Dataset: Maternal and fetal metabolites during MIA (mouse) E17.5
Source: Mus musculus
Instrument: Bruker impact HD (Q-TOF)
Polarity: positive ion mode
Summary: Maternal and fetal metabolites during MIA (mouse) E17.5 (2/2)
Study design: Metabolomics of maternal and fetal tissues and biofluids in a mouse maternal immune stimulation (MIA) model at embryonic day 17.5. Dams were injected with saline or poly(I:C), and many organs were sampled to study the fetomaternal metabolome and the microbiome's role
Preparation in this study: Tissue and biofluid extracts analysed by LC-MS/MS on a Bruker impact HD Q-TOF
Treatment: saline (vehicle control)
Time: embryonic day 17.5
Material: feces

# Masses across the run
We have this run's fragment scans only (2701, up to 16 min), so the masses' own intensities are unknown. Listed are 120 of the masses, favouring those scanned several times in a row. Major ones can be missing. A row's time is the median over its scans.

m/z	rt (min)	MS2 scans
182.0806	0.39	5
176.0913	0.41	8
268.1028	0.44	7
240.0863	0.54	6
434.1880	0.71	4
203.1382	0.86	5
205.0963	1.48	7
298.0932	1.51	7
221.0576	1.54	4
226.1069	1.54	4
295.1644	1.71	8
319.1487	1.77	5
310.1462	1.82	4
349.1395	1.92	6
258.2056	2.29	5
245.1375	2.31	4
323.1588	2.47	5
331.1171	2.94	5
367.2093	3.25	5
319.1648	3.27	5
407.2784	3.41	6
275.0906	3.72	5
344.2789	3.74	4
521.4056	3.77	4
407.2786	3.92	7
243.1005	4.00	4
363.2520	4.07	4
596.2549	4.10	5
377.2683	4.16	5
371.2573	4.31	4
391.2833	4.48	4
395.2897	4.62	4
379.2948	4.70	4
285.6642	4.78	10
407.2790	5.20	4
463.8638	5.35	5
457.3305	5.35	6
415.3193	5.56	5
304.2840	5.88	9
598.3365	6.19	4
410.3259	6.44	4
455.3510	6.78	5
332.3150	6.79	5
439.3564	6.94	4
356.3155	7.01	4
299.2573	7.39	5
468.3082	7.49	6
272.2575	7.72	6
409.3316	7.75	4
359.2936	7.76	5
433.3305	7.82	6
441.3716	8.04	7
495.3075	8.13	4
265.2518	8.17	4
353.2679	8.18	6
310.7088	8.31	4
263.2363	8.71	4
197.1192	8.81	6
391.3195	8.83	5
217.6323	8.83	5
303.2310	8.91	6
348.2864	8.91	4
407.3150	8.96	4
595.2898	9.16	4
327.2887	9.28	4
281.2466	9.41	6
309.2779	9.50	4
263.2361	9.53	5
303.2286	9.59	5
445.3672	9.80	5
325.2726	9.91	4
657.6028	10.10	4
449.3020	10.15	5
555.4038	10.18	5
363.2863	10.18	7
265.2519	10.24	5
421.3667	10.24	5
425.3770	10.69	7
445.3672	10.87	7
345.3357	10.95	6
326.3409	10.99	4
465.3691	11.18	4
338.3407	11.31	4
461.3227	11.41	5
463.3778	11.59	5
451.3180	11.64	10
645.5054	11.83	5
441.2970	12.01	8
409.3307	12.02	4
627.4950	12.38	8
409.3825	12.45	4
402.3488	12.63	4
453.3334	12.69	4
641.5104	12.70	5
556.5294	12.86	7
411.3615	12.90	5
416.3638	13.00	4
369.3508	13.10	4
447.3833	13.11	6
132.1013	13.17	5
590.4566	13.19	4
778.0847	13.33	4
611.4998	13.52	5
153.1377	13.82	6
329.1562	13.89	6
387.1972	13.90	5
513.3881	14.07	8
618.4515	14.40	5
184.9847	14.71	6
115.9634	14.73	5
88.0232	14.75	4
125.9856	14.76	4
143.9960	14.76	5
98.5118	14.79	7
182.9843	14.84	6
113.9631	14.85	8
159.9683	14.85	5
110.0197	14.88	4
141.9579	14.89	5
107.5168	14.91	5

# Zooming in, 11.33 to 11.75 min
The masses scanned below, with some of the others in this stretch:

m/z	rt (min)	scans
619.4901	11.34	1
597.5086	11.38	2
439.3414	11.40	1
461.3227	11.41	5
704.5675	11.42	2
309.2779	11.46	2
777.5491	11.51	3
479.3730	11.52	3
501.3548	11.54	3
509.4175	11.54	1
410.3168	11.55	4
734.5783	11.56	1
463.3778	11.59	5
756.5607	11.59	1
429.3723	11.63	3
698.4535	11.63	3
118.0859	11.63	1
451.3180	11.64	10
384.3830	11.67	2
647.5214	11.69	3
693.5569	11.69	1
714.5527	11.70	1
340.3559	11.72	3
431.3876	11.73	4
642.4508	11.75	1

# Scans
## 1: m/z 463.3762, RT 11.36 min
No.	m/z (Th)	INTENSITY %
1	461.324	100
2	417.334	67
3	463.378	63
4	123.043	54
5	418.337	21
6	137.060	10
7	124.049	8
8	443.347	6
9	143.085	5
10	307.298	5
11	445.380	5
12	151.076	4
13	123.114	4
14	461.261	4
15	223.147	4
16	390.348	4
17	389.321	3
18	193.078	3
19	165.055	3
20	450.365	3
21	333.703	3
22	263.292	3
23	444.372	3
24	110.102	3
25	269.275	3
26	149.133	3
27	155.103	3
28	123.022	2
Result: C29H51O4+; most likely C29H50O4 as [M+H]+. No structure assigned.
Assigned peaks: m/z 123.043 C7H7O2+; m/z 137.060 C8H9O2+; m/z 143.085 C11H11+; m/z 151.076 C9H11O2+; m/z 307.298 C21H39O+; m/z 417.334 C27H45O3+ (loss of C2H6O); m/z 463.378 C29H51O4+ (precursor)

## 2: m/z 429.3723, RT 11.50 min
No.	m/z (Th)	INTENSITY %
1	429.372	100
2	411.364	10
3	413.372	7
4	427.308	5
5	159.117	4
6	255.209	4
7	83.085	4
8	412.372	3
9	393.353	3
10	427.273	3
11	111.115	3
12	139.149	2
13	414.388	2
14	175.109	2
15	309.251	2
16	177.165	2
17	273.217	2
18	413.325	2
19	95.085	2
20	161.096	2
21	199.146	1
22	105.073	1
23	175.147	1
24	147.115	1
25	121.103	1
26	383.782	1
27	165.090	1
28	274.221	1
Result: The ion is C29H49O2+. A better scan would help confirm this.

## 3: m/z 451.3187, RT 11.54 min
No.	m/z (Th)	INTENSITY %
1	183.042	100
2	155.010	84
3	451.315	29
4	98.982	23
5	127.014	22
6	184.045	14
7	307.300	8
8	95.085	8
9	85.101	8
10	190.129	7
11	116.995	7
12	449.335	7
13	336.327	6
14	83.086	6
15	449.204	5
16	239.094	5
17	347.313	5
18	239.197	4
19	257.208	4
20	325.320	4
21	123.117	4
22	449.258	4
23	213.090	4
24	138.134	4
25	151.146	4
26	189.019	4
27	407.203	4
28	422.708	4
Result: By mass alone: 95.085 C7H11+, 85.101 C6H13+, 83.086 C6H11+.

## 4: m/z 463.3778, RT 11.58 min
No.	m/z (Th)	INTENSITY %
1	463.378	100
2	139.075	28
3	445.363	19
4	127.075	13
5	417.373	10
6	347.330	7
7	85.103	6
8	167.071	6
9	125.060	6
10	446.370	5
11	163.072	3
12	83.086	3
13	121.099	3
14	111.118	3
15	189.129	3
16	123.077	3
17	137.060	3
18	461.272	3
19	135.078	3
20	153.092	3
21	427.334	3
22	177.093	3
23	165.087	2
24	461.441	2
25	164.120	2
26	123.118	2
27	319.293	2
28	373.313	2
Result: C29H51O4+; most likely C29H50O4 as [M+H]+. No structure assigned.
Candidates for C29H50O4 [M+H]+, with the chance of each: Alpha-Tocospiro A, CC(=O)C1(O)C(C)=C(C)C(=O)C12CCC(C)(CCCC(C)CCCC(C)CCCC(C)C)O2, p=15%; CC(=O)C12OC(C)(CCCC(C)CCCC(C)CCCC(C)C)CCC1(O)C(=O)C(C)=C2C, p=9%; CC1=C(CCC(C)(O)CCCC(C)CCCC(C)CCCC(C)C)C(=O)C2(C)OC2(C)C1=O, p=5%; CC1=C(C)C(=O)C2(C)OC(C)(CCCC(C)CCCC(C)CCCC(C)C)CCC2(O)C1=O, p=4%; CC1=C(C)C(=O)C2(CCC(C)(O)CCCC(C)CCCC(C)CCCC(C)C)OC2(C)C1=O, p=4%; not listed, p=63%
Assigned peaks: m/z 83.086 C6H11+; m/z 125.060 C7H9O2+; m/z 127.075 C7H11O2+; m/z 137.060 C8H9O2+; m/z 139.075 C8H11O2+; m/z 347.330 C24H43O+; m/z 417.373 C28H49O2+ (loss of CH2O2); m/z 445.363 C29H49O3+ (loss of H2O); m/z 463.378 C29H51O4+ (precursor)

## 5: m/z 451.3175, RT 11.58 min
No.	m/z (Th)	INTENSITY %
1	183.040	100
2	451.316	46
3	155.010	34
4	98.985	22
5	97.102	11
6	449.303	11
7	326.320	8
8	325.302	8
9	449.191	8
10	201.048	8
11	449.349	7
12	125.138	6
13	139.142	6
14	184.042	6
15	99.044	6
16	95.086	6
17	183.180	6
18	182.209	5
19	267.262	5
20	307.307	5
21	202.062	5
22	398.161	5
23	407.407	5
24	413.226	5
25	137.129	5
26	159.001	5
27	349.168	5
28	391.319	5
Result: By mass alone: 99.044 C5H7O2+, 97.102 C7H13+, 95.086 C7H11+. Tentative formulas, best first: C23H48O6P+, score 0.49.

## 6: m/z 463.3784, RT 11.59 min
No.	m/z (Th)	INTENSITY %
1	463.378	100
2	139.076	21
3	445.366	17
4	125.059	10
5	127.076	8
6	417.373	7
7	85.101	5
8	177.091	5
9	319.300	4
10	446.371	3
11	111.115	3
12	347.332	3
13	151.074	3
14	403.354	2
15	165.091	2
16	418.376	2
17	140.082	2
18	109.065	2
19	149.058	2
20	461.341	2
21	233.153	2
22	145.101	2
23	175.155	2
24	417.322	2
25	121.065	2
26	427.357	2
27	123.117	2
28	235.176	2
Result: The ion is C29H51O4+.
Assigned peaks: m/z 85.101 C6H13+; m/z 109.065 C7H9O+; m/z 111.115 C8H15+; m/z 121.065 C8H9O+; m/z 125.059 C7H9O2+; m/z 127.076 C7H11O2+; m/z 139.076 C8H11O2+; m/z 145.101 C11H13+; m/z 151.074 C9H11O2+; m/z 165.091 C10H13O2+; m/z 177.091 C11H13O2+; m/z 233.153 C15H21O2+; m/z 319.300 C22H39O+; m/z 347.332 C24H43O+; m/z 403.354 C27H47O2+ (loss of C2H4O2); m/z 417.373 C28H49O2+ (loss of CH2O2); m/z 427.357 C29H47O2+ (loss of 2 H2O); m/z 445.366 C29H49O3+ (loss of H2O); m/z 463.378 C29H51O4+ (precursor)

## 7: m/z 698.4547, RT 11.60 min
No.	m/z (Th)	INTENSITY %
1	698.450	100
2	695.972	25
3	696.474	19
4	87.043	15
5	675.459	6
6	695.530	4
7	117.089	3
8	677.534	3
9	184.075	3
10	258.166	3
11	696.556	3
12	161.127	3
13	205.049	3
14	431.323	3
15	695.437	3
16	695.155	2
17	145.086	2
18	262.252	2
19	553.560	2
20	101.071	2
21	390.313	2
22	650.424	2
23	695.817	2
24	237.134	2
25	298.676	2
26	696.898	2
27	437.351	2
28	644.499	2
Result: By mass alone: 101.071 C4H9N2O+, 87.043 C4H7O2+.

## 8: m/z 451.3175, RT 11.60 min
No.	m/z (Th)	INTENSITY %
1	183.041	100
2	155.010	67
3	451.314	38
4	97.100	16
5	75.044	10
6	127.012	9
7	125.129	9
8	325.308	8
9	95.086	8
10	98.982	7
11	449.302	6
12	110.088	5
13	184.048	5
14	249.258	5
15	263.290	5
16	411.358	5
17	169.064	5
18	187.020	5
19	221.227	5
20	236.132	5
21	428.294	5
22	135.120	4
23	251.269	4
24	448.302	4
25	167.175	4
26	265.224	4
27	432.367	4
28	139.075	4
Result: By mass alone: 97.100 C7H13+, 95.086 C7H11+, 75.044 C3H7O2+. Tentative formulas, best first: C23H48O6P+, score 0.46.

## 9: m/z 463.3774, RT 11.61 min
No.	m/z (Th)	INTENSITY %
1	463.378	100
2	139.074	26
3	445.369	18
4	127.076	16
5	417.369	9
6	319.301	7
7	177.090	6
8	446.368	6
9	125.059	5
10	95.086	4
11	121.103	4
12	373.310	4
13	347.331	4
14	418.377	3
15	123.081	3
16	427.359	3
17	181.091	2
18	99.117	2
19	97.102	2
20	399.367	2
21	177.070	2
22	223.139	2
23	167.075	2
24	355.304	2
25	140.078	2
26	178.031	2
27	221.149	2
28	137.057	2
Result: C29H51O4+; most likely C29H50O4 as [M+H]+. No structure assigned.
Candidates for C29H50O4 [M+H]+, with the chance of each: Alpha-Tocospiro A, CC(=O)C1(O)C(C)=C(C)C(=O)C12CCC(C)(CCCC(C)CCCC(C)CCCC(C)C)O2, p=15%; CC(=O)C12OC(C)(CCCC(C)CCCC(C)CCCC(C)C)CCC1(O)C(=O)C(C)=C2C, p=9%; CC1=C(CCC(C)(O)CCCC(C)CCCC(C)CCCC(C)C)C(=O)C2(C)OC2(C)C1=O, p=5%; CC1=C(C)C(=O)C2(C)OC(C)(CCCC(C)CCCC(C)CCCC(C)C)CCC2(O)C1=O, p=4%; CC1=C(C)C(=O)C2(CCC(C)(O)CCCC(C)CCCC(C)CCCC(C)C)OC2(C)C1=O, p=4%; not listed, p=63%
Assigned peaks: m/z 95.086 C7H11+; m/z 97.102 C7H13+; m/z 99.117 C7H15+; m/z 125.059 C7H9O2+; m/z 139.074 C8H11O2+; m/z 177.090 C11H13O2+; m/z 347.331 C24H43O+; m/z 373.310 C25H41O2+ (loss of C4H10O2); m/z 417.369 C28H49O2+ (loss of CH2O2); m/z 418.377 C28H50O2+•; m/z 445.369 C29H49O3+ (loss of H2O); m/z 463.378 C29H51O4+ (precursor)

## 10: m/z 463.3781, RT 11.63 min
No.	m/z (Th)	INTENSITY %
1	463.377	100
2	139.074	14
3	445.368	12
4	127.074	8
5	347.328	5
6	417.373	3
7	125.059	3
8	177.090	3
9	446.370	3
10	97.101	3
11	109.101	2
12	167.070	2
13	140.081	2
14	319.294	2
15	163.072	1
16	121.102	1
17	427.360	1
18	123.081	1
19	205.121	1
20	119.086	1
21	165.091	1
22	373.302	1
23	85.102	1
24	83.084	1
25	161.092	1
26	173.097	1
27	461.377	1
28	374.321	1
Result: The ion is C29H51O4+.
Assigned peaks: m/z 83.084 C6H11+; m/z 85.102 C6H13+; m/z 97.101 C7H13+; m/z 109.101 C8H13+; m/z 119.086 C9H11+; m/z 123.081 C8H11O+; m/z 125.059 C7H9O2+; m/z 127.074 C7H11O2+; m/z 139.074 C8H11O2+; m/z 165.091 C10H13O2+; m/z 167.070 C9H11O3+; m/z 177.090 C11H13O2+; m/z 205.121 C13H17O2+; m/z 347.328 C24H43O+; m/z 417.373 C28H49O2+ (loss of CH2O2); m/z 445.368 C29H49O3+ (loss of H2O); m/z 463.377 C29H51O4+ (precursor)

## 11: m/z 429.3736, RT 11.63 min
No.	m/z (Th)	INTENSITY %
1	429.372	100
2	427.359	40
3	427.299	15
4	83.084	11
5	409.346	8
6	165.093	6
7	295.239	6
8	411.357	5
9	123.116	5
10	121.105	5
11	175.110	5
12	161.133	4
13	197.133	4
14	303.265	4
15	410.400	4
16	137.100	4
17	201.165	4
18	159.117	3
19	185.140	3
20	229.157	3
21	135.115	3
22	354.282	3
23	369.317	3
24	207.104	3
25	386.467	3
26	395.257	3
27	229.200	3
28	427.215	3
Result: The ion is C29H49O2+. A better scan would help confirm this.

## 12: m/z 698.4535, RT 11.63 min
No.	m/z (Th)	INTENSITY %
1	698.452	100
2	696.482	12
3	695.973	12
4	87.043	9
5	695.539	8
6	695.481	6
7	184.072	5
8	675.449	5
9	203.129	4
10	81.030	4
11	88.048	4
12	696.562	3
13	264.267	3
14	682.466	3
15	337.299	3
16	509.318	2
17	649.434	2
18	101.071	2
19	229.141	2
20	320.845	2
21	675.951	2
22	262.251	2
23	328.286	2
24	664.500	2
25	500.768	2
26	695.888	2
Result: By mass alone: 101.071 C4H9N2O+, 87.043 C4H7O2+.

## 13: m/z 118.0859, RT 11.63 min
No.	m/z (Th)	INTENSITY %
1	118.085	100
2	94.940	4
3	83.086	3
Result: Tentative composition C5H12NO2+. A better scan would help confirm this.

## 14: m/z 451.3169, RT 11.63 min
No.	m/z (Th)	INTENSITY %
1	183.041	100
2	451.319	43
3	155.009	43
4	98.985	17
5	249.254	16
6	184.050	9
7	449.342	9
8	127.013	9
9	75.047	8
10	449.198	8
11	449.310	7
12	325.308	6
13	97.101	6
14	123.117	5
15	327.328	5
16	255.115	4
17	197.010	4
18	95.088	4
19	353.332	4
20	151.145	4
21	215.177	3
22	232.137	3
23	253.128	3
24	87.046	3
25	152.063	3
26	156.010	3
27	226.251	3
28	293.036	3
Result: By mass alone: 123.117 C9H15+, 97.101 C7H13+.

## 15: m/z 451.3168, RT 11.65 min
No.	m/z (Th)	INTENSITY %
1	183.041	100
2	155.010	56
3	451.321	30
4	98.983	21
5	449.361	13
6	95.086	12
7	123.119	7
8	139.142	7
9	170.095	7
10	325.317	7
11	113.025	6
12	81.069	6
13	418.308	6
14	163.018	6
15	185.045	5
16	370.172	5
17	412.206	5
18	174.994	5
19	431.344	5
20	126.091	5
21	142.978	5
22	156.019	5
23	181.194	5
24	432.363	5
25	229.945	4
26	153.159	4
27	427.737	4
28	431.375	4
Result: By mass alone: 95.086 C7H11+, 81.069 C6H9+.

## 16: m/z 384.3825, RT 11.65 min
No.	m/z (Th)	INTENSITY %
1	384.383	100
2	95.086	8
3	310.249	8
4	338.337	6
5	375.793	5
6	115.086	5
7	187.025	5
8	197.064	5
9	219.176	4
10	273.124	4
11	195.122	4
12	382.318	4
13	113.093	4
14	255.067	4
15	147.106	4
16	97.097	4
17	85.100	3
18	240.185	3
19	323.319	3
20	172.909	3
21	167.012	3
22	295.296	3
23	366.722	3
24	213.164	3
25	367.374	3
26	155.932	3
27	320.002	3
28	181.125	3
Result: The ion is C24H50NO2+.

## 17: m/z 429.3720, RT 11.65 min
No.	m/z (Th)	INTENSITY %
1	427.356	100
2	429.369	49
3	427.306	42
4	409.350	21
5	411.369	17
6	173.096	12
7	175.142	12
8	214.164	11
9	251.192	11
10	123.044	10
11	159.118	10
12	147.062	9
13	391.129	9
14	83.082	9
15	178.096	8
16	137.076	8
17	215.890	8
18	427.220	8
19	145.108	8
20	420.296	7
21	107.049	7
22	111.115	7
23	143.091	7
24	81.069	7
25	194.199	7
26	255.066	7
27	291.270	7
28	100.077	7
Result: Tentative composition C29H49O2+.

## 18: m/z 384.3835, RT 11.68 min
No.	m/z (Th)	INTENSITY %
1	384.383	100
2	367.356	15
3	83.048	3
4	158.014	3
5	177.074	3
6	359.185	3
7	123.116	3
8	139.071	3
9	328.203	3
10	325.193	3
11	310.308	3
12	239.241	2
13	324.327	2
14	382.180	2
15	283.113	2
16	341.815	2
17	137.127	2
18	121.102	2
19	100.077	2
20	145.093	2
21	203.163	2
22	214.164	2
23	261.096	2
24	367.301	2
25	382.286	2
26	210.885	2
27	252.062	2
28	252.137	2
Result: A weak lead: FA 24:1, C24H46O2, [M+NH4]+.

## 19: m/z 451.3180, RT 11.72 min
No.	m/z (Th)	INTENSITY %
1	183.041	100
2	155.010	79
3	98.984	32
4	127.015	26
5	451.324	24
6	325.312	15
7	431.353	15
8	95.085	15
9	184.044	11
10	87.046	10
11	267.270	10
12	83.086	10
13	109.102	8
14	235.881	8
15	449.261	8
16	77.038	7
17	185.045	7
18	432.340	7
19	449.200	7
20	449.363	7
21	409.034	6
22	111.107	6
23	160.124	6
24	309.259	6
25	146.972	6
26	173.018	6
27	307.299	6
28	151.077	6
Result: By mass alone: 95.085 C7H11+, 83.086 C6H11+, 77.038 C6H5+. Tentative formulas, best first: C23H48O6P+, score 0.43.

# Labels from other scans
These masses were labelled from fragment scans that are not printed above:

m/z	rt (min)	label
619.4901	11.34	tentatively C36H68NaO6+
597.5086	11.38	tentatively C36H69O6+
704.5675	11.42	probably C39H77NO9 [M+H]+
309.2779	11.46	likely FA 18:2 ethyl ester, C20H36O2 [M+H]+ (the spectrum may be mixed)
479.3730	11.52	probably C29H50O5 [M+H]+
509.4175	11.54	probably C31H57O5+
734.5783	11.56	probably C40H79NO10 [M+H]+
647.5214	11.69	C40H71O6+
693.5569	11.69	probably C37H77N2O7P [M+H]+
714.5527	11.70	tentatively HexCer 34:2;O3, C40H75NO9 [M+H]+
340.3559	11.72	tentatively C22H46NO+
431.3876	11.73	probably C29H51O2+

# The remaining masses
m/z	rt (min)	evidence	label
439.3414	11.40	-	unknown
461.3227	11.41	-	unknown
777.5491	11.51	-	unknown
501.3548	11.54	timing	probably [M+Na]+ of the molecule that gives 479.3730 (C29H50O5)
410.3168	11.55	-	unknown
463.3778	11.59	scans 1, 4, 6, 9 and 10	probably C29H50O4 [M+H]+
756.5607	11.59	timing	probably [M+Na]+ of the molecule that gives 734.5783 (C40H79NO10)
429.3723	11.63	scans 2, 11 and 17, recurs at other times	probably C29H49O2+ (perhaps background, or a peak's tail)
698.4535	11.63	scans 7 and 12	unknown
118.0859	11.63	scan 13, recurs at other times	tentatively C5H12NO2+ (perhaps background, or a peak's tail)
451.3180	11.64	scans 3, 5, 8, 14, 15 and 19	unknown
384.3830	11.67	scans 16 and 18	tentatively FA 24:1, C24H46O2 [M+NH4]+
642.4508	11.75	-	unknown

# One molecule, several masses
- At 11.52 min, 2 masses probably come from one molecule, C29H50O5: 479.3730 [M+H]+ and 501.3548 [M+Na]+.
- At 11.56 min, 2 masses probably come from one molecule, C40H79NO10: 734.5783 [M+H]+ and 756.5607 [M+Na]+.